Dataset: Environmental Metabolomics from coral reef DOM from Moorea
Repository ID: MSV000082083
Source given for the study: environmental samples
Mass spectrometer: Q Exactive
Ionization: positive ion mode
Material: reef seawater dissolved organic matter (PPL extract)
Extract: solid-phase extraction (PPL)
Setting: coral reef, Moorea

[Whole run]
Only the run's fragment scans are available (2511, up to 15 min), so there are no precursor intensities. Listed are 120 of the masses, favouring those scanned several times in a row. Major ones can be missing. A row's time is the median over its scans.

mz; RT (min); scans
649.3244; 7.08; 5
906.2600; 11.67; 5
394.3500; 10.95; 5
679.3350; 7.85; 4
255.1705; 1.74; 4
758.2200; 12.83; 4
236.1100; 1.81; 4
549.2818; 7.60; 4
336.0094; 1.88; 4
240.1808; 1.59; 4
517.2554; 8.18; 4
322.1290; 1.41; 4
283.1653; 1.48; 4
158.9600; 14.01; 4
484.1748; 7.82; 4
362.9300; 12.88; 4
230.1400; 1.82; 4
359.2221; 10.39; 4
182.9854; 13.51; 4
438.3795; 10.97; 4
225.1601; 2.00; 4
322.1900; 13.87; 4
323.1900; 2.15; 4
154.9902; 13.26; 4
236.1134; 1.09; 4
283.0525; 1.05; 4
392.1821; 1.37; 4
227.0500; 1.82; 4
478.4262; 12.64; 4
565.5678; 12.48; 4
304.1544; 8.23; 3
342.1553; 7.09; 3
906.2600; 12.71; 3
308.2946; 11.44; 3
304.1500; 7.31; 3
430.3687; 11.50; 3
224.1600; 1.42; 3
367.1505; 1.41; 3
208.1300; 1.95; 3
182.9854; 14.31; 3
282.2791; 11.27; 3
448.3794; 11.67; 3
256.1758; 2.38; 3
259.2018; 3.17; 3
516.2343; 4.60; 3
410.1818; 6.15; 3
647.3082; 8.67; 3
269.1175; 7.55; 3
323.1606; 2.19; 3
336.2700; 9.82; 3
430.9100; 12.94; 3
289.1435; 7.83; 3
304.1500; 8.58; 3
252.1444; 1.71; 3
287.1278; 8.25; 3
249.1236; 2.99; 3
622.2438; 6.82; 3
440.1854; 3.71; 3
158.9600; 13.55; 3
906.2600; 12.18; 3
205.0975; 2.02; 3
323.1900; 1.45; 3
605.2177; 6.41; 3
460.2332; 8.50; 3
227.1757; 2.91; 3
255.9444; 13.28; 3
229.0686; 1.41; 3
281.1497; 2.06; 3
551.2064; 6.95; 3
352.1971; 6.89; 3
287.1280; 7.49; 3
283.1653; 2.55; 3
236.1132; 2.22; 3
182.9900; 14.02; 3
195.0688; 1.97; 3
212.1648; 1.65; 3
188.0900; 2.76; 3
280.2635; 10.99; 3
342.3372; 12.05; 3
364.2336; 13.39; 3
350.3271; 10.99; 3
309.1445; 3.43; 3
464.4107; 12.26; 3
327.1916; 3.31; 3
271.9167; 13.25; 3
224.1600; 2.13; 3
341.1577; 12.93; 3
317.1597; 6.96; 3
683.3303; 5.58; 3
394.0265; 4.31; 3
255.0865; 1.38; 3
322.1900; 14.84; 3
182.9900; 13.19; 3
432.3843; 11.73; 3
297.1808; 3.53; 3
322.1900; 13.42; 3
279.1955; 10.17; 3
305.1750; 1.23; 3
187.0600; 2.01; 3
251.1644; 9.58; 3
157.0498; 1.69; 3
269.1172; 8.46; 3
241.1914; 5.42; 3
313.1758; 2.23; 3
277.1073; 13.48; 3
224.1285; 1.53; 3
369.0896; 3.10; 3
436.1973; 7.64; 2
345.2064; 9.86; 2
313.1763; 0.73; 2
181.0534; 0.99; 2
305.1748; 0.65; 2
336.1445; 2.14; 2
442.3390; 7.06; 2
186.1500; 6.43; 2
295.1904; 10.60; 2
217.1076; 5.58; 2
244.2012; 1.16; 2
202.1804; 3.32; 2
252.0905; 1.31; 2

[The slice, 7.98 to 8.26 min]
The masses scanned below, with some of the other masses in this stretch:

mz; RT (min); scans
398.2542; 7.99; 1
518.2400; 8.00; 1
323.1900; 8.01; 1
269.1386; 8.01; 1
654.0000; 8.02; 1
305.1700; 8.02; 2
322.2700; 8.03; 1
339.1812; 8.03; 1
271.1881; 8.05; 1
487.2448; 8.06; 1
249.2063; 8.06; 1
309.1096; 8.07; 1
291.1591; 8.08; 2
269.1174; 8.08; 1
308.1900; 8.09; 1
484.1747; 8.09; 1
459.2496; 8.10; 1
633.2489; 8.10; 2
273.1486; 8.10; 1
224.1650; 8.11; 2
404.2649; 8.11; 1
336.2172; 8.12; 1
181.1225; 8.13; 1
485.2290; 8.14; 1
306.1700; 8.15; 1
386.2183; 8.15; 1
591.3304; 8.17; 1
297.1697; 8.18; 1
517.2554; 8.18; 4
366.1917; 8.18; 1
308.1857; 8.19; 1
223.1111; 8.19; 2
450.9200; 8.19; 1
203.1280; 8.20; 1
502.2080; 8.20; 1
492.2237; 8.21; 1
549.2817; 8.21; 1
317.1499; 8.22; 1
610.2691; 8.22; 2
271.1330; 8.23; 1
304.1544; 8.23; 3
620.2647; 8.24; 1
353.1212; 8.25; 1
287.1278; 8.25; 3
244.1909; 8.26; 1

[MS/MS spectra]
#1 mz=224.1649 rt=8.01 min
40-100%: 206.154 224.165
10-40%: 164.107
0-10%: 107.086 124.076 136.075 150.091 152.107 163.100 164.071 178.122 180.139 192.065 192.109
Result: Likely formula C13H21NO2 ([M+H]+, ion C13H22NO2+).
Assigned peaks:
  224.165 = C13H22NO2+ precursor
  206.154 = C13H20NO+ (H2O lost)
  178.122 = C11H16NO+ (C2H6O lost)
  164.107 = C10H14NO+ (C3H8O lost)
  152.107 = C9H14NO+ (C4H8O lost)
  150.091 = C9H12NO+ (C4H10O lost)

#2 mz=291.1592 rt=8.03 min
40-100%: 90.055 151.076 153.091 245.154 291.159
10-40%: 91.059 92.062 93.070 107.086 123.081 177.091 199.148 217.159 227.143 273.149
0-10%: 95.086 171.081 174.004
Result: Composition C17H23O4+; not identified further.
Assigned peaks:
  291.159 = C17H23O4+ precursor
  273.149 = C17H21O3+ (H2O lost)
  245.154 = C16H21O2+ (CH2O2 lost)
  227.143 = C16H19O+ (CH2O2 + H2O lost)
  217.159 = C15H21O+ (C2H2O3 lost)
  199.148 = C15H19+ (C2H4O4 lost)
  177.091 = C11H13O2+
  171.081 = C12H11O+
  153.091 = C9H13O2+
  151.076 = C9H11O2+
  123.081 = C8H11O+
  107.086 = C8H11+
  95.086 = C7H11+
  93.070 = C7H9+

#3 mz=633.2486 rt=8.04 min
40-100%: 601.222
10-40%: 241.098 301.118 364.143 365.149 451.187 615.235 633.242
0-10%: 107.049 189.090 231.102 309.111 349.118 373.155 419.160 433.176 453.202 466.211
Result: Formula C30H35F3N6O4S ([M+H]+), rings plus double bonds: 15. No structure assigned.
Assigned peaks:
  633.242 = C30H36F3N6O4S+ precursor
  615.235 = C30H34F3N6O3S+ (H2O lost)
  601.222 = C29H32F3N6O3S+ (CH4O lost)
  107.049 = C7H7O+

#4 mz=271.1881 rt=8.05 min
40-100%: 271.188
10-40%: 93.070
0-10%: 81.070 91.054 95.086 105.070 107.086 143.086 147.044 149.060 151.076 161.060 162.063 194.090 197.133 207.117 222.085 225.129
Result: Ion formula probably C13H28NaO4+. This ion alone may not settle the call.

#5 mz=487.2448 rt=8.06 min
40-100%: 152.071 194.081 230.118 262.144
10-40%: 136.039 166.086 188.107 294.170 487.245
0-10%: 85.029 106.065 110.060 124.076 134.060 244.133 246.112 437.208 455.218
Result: Composition C26H35N2O7+; not identified further.
Assigned peaks:
  487.245 = C26H35N2O7+ precursor
  455.218 = C25H31N2O6+ (CH4O lost)
  294.170 = C16H24NO4+
  262.144 = C15H20NO3+
  246.112 = C14H16NO3+
  230.118 = C14H16NO2+
  194.081 = C10H12NO3+
  188.107 = C12H14NO+
  166.086 = C9H12NO2+
  152.071 = C8H10NO2+
  136.039 = C7H6NO2+
  134.060 = C8H8NO+
  124.076 = C7H10NO+

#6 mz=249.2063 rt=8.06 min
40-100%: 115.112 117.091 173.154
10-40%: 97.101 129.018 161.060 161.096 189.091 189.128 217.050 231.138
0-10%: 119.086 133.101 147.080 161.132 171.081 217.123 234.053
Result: Likely formula C13H28O4 ([M+H]+, ion C13H29O4+). Class: Organooxygen compounds.
Assigned peaks:
  173.154 = C10H21O2+ (C3H8O2 lost)
  161.132 = C12H17+
  133.101 = C10H13+
  119.086 = C9H11+
  117.091 = C6H13O2+
  115.112 = C7H15O+
  97.101 = C7H13+

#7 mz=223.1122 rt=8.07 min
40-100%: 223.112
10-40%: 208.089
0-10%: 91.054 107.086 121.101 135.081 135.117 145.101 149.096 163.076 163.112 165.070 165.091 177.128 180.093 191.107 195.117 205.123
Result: Composition C16H15O+; not identified further.
Assigned peaks:
  223.112 = C16H15O+ precursor
  208.089 = C15H12O+•
  195.117 = C15H15+ (CO lost)
  180.093 = C14H12+•
  165.070 = C13H9+ (C3H6O lost)
  135.081 = C9H11O+ (C7H4 lost)
  107.086 = C8H11+
  91.054 = C7H7+

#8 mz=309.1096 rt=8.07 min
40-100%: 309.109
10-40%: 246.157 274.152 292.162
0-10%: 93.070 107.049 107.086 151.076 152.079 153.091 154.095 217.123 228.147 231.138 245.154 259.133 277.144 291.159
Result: Low-mass fragments fit 107.086 C8H11+, 107.049 C7H7O+, 93.070 C7H9+.

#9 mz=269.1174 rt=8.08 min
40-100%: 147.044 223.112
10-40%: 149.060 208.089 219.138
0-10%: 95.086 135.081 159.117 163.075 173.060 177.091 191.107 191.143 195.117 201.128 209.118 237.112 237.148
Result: Composition C17H17O3+; not identified further.
Assigned peaks:
  223.112 = C16H15O+ (CH2O2 lost)
  208.089 = C15H12O+•
  195.117 = C15H15+ (C2H2O3 lost)
  177.091 = C11H13O2+ (C6H4O lost)
  173.060 = C11H9O2+ (C6H8O lost)
  163.075 = C10H11O2+
  149.060 = C9H9O2+
  147.044 = C9H7O2+
  135.081 = C9H11O+
  95.086 = C7H11+

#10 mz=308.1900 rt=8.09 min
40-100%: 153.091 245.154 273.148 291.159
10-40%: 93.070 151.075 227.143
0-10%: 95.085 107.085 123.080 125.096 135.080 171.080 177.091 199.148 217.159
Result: Low-mass fragments fit 107.085 C8H11+, 93.070 C7H9+.

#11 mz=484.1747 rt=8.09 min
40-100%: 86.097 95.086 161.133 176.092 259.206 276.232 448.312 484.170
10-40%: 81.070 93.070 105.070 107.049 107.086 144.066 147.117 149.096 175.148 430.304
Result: Low-mass fragments fit 161.133 C12H17+, 149.096 C10H13O+, 147.117 C11H15+, 144.066 C6H10NO3+, 107.086 C8H11+, 107.049 C7H7O+, 105.070 C8H9+, 95.086 C7H11+, 93.070 C7H9+, 86.097 C5H12N+, 81.070 C6H9+.

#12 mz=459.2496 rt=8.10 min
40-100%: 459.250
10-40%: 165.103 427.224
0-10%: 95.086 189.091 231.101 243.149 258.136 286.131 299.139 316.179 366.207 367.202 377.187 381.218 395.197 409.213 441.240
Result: Likely formula C25H34N2O6 ([M+H]+, ion C25H35N2O6+).
Assigned peaks:
  459.250 = C25H35N2O6+ precursor
  441.240 = C25H33N2O5+ (H2O lost)
  427.224 = C24H31N2O5+ (CH4O lost)
  409.213 = C24H29N2O4+
  395.197 = C23H27N2O4+
  381.218 = C23H29N2O3+ (C2H6O3 lost)
  377.187 = C23H25N2O3+
  367.202 = C22H27N2O3+ (C3H8O3 lost)
  366.207 = C23H28NO3+ (C2H7NO3 lost)
  299.139 = C17H19N2O3+
  258.136 = C15H18N2O2+•
  243.149 = C15H19N2O+
  231.101 = C14H15O3+
  189.091 = C12H13O2+
  165.103 = C9H13N2O+
  95.086 = C7H11+

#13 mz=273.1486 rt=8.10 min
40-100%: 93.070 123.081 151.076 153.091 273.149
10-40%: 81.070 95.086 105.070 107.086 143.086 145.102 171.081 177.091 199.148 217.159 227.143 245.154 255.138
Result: Composition C17H21O3+; not identified further.
Assigned peaks:
  273.149 = C17H21O3+ precursor
  255.138 = C17H19O2+ (H2O lost)
  245.154 = C16H21O2+ (CO lost)
  227.143 = C16H19O+ (CH2O2 lost)
  217.159 = C15H21O+ (C2O2 lost)
  199.148 = C15H19+ (C2H2O3 lost)
  177.091 = C11H13O2+ (C6H8O lost)
  171.081 = C12H11O+
  153.091 = C9H13O2+
  151.076 = C9H11O2+
  145.102 = C11H13+
  143.086 = C11H11+
  123.081 = C8H11O+
  107.086 = C8H11+
  105.070 = C8H9+
  95.086 = C7H11+
  93.070 = C7H9+
  81.070 = C6H9+

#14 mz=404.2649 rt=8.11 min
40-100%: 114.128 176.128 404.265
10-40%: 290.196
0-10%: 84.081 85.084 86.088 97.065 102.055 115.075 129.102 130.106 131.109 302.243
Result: Low-mass fragments fit 129.102 C6H13N2O+, 114.128 C7H16N+, 84.081 C5H10N+. Tentative formulas, best first: C20H38NO7+, score 0.50.

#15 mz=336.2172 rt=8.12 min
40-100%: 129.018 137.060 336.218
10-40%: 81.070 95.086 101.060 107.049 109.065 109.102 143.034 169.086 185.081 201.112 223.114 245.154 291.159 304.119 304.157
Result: Composition C19H30NO4+; not identified further.
Assigned peaks:
  336.218 = C19H30NO4+ precursor
  291.159 = C17H23O4+ (C2H7N lost)
  245.154 = C16H21O2+ (C3H9NO2 lost)
  201.112 = C10H17O4+
  185.081 = C9H13O4+
  169.086 = C9H13O3+
  143.034 = C6H7O4+
  137.060 = C8H9O2+
  129.018 = C5H5O4+
  109.102 = C8H13+
  109.065 = C7H9O+
  107.049 = C7H7O+
  101.060 = C5H9O2+
  95.086 = C7H11+
  81.070 = C6H9+

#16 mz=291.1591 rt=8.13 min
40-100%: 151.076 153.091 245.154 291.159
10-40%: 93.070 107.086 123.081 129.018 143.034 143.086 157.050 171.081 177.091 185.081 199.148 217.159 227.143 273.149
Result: Composition C17H23O4+; not identified further.
Assigned peaks:
  291.159 = C17H23O4+ precursor
  273.149 = C17H21O3+ (H2O lost)
  245.154 = C16H21O2+ (CH2O2 lost)
  227.143 = C16H19O+ (CH2O2 + H2O lost)
  217.159 = C15H21O+ (C2H2O3 lost)
  199.148 = C15H19+ (C2H4O4 lost)
  185.081 = C9H13O4+
  177.091 = C11H13O2+
  171.081 = C12H11O+
  157.050 = C7H9O4+
  153.091 = C9H13O2+
  151.076 = C9H11O2+
  143.086 = C11H11+
  143.034 = C6H7O4+
  129.018 = C5H5O4+
  123.081 = C8H11O+
  107.086 = C8H11+
  93.070 = C7H9+

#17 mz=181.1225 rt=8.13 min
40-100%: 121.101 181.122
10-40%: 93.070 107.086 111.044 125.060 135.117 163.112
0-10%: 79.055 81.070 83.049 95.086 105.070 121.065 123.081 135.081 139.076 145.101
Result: Tentative: Dihydroactinidiolide (C11H16O2, [M+H]+), CC12CCCC(C)(C)C1=CC(=O)O2, or a close isomer. Belongs to Organoheterocyclic compounds / Benzofurans.
Assigned peaks:
  181.122 = C11H17O2+ precursor
  163.112 = C11H15O+ (H2O lost)
  145.101 = C11H13+ (2 H2O lost)
  139.076 = C8H11O2+ (C3H6 lost)
  135.117 = C10H15+ (CH2O2 lost)
  125.060 = C7H9O2+ (C4H8 lost)
  123.081 = C8H11O+ (C3H6O lost)
  121.101 = C9H13+ (C2H4O2 lost)
  121.065 = C8H9O+ (C3H8O lost)
  111.044 = C6H7O2+ (C5H10 lost)
  107.086 = C8H11+ (C3H6O2 lost)
  105.070 = C8H9+ (C3H8O2 lost)
  95.086 = C7H11+ (C4H6O2 lost)
  93.070 = C7H9+ (C4H8O2 lost)
  81.070 = C6H9+
  79.055 = C6H7+

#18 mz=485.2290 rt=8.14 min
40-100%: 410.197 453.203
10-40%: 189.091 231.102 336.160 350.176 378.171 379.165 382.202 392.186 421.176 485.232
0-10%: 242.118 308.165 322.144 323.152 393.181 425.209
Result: Composition C26H33N2O7+; not identified further.
Assigned peaks:
  485.232 = C26H33N2O7+ precursor
  453.203 = C25H29N2O6+ (CH4O lost)
  425.209 = C24H29N2O5+ (C2H4O2 lost)
  421.176 = C24H25N2O5+
  410.197 = C24H28NO5+ (C2H5NO2 lost)
  393.181 = C23H25N2O4+ (C3H8O3 lost)
  392.186 = C24H26NO4+ (C2H7NO3 lost)
  382.202 = C23H28NO4+
  379.165 = C22H23N2O4+
  378.171 = C23H24NO4+
  350.176 = C22H24NO3+
  336.160 = C21H22NO3+
  322.144 = C20H20NO3+
  308.165 = C20H22NO2+
  242.118 = C15H16NO2+
  231.102 = C14H15O3+
  189.091 = C12H13O2+

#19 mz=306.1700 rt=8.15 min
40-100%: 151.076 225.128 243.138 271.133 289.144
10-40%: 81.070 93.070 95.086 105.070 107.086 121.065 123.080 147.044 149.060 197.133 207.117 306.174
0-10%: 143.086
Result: Likely formula C17H20O4 ([M+NH4]+, ion C17H24NO4+).
Assigned peaks:
  289.144 = C17H21O4+ (NH3 lost)
  271.133 = C17H19O3+ (H2O + NH3 lost)
  243.138 = C16H19O2+ (CH5NO2 lost)
  225.128 = C16H17O+
  207.117 = C16H15+
  197.133 = C15H17+
  151.076 = C9H11O2+
  149.060 = C9H9O2+
  147.044 = C9H7O2+
  143.086 = C11H11+
  123.080 = C8H11O+
  121.065 = C8H9O+
  107.086 = C8H11+
  105.070 = C8H9+
  95.086 = C7H11+
  93.070 = C7H9+
  81.070 = C6H9+

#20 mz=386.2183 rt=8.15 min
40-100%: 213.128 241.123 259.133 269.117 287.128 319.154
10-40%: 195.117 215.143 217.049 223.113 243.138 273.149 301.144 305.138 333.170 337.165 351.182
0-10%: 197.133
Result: Likely formula C19H28O7 ([M+NH4]+, ion C19H32NO7+).
Assigned peaks:
  351.182 = C19H27O6+ (H2O + NH3 lost)
  337.165 = C18H25O6+
  333.170 = C19H25O5+ (2 H2O + NH3 lost)
  319.154 = C18H23O5+
  305.138 = C17H21O5+
  301.144 = C18H21O4+
  287.128 = C17H19O4+
  273.149 = C17H21O3+
  269.117 = C17H17O3+
  259.133 = C16H19O3+
  243.138 = C16H19O2+
  241.123 = C16H17O2+
  223.113 = C16H15O+
  197.133 = C15H17+
  195.117 = C15H15+

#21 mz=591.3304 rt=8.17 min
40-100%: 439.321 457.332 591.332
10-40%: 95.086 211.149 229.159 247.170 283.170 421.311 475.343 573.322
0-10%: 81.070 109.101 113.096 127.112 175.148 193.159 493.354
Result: Neutral losses: H2O to 573.322. Low-mass fragments fit 127.112 C8H15O+, 113.096 C7H13O+, 109.101 C8H13+, 95.086 C7H11+, 81.070 C6H9+.

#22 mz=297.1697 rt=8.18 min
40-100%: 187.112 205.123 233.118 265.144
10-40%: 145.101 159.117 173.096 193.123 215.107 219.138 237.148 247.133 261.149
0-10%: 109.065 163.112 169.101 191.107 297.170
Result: Composition C16H25O5+; not identified further.
Assigned peaks:
  297.170 = C16H25O5+ precursor
  265.144 = C15H21O4+ (CH4O lost)
  261.149 = C16H21O3+ (2 H2O lost)
  247.133 = C15H19O3+
  237.148 = C14H21O3+ (C2H4O2 lost)
  233.118 = C14H17O3+
  219.138 = C14H19O2+ (C2H6O3 lost)
  215.107 = C14H15O2+
  205.123 = C13H17O2+ (C3H8O3 lost)
  193.123 = C12H17O2+
  191.107 = C12H15O2+
  187.112 = C13H15O+
  169.101 = C13H13+
  163.112 = C11H15O+
  159.117 = C12H15+
  145.101 = C11H13+
  109.065 = C7H9O+

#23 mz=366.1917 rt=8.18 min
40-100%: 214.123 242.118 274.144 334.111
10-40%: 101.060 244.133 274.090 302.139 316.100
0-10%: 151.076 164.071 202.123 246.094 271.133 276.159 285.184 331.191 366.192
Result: Ion formula probably C19H28NO6+. Some main peaks are unassigned, so the spectrum may be mixed.

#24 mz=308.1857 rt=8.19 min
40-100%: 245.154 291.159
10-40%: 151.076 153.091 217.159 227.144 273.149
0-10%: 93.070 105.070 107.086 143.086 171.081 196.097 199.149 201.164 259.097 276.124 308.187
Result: Likely formula C17H22O4 ([M+NH4]+, ion C17H26NO4+).
Assigned peaks:
  308.187 = C17H26NO4+ precursor
  291.159 = C17H23O4+ (NH3 lost)
  273.149 = C17H21O3+ (H2O + NH3 lost)
  245.154 = C16H21O2+ (CH5NO2 lost)
  227.144 = C16H19O+
  217.159 = C15H21O+ (C2H5NO3 lost)
  201.164 = C15H21+
  199.149 = C15H19+
  196.097 = C10H14NO3+
  153.091 = C9H13O2+
  151.076 = C9H11O2+
  107.086 = C8H11+
  105.070 = C8H9+
  93.070 = C7H9+

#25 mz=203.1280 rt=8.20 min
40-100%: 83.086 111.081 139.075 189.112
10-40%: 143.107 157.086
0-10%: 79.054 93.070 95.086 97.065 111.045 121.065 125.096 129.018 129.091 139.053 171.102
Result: Likely formula C10H18O4 ([M+H]+, ion C10H19O4+). Class: Fatty Acyls.
Structure candidates for C10H18O4 [M+H]+, most likely first:
  8-ethoxy-8-oxooctanoic acid, CCOC(=O)CCCCCCC(=O)O: 0.18
  Dimethyl suberate, COC(=O)CCCCCCC(=O)OC: 0.13
  Sebacic acid, O=C(O)CCCCCCCCC(=O)O: 0.09
  COC(=O)CCCCCCCC(=O)O: 0.08
  other: 0.52
Assigned peaks:
  189.112 = C9H17O4+ (CH2 lost)
  171.102 = C9H15O3+ (CH4O lost)
  157.086 = C8H13O3+ (C2H6O lost)
  143.107 = C8H15O2+ (C2H4O2 lost)
  139.075 = C8H11O2+
  129.091 = C7H13O2+ (C3H6O2 lost)
  125.096 = C8H13O+ (C2H6O3 lost)
  121.065 = C8H9O+
  111.081 = C7H11O+ (C3H8O3 lost)
  93.070 = C7H9+
  83.086 = C6H11+

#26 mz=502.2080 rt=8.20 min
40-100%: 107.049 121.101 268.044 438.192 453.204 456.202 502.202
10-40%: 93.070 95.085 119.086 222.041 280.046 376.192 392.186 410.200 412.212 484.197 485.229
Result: Neutral losses: H2O to 484.197, CH2O2 to 456.202, CH2O2 + H2O to 438.192. Low-mass fragments fit 121.101 C9H13+, 119.086 C9H11+, 107.049 C7H7O+, 95.085 C7H11+, 93.070 C7H9+. Tentative formulas, best first: C21H37NNaO9S+, score 0.13.

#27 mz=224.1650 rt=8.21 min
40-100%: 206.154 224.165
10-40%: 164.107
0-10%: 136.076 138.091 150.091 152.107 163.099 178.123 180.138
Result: Likely formula C13H21NO2 ([M+H]+, ion C13H22NO2+).
Assigned peaks:
  224.165 = C13H22NO2+ precursor
  206.154 = C13H20NO+ (H2O lost)
  178.123 = C11H16NO+ (C2H6O lost)
  164.107 = C10H14NO+ (C3H8O lost)
  152.107 = C9H14NO+ (C4H8O lost)

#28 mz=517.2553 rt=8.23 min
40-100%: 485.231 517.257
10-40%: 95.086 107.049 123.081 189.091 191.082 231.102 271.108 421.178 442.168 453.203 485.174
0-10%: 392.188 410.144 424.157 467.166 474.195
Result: Low-mass fragments fit 123.081 C8H11O+, 107.049 C7H7O+, 95.086 C7H11+.

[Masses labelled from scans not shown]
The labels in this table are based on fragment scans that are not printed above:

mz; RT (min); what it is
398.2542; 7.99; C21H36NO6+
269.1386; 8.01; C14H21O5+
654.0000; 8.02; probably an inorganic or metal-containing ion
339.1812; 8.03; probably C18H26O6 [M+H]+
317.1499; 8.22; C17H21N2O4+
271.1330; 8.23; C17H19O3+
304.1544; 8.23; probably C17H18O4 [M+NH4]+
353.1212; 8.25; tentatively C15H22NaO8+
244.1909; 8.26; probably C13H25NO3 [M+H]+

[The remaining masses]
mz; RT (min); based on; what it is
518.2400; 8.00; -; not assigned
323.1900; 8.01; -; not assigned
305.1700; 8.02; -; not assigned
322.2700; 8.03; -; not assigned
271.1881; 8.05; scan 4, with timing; probably [M+Na]+ of the molecule that gives 249.2063 (C13H28O4)
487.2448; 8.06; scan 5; C26H35N2O7+
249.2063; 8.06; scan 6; probably C13H28O4 [M+H]+
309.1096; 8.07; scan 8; not assigned
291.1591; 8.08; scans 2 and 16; C17H23O4+
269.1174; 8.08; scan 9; C17H17O3+
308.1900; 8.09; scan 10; not assigned
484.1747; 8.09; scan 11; not assigned
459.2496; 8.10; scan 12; probably C25H34N2O6 [M+H]+
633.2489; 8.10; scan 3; probably C30H35F3N6O4S [M+H]+
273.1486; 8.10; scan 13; C17H21O3+
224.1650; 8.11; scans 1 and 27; probably C13H21NO2 [M+H]+
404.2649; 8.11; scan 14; not assigned
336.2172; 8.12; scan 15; C19H30NO4+
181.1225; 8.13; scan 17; tentatively Dihydroactinidiolide or an isomer, C11H16O2 [M+H]+
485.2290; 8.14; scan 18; C26H33N2O7+
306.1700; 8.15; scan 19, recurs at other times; probably C17H20O4 [M+NH4]+ (perhaps background, or a peak's tail)
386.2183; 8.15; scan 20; probably C19H28O7 [M+NH4]+
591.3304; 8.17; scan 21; not assigned
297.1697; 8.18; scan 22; C16H25O5+
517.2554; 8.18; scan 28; not assigned
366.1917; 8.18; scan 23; tentatively C19H28NO6+ (the spectrum may be mixed)
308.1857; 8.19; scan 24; probably C17H22O4 [M+NH4]+
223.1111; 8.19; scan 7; C16H15O+
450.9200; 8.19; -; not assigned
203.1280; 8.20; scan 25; probably C10H18O4 [M+H]+
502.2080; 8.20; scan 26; not assigned
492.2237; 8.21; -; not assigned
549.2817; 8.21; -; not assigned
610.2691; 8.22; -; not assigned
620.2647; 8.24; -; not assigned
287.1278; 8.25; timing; probably [M+H]+ of the molecule that gives 304.1544 (C17H18O4)

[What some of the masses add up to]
- At 8.06 min, 2 masses probably come from one molecule, C13H28O4: 249.2063 [M+H]+ and 271.1881 [M+Na]+.
- At 8.23 min, 2 masses probably come from one molecule, C17H18O4: 304.1544 [M+NH4]+ and 287.1278 [M+H]+.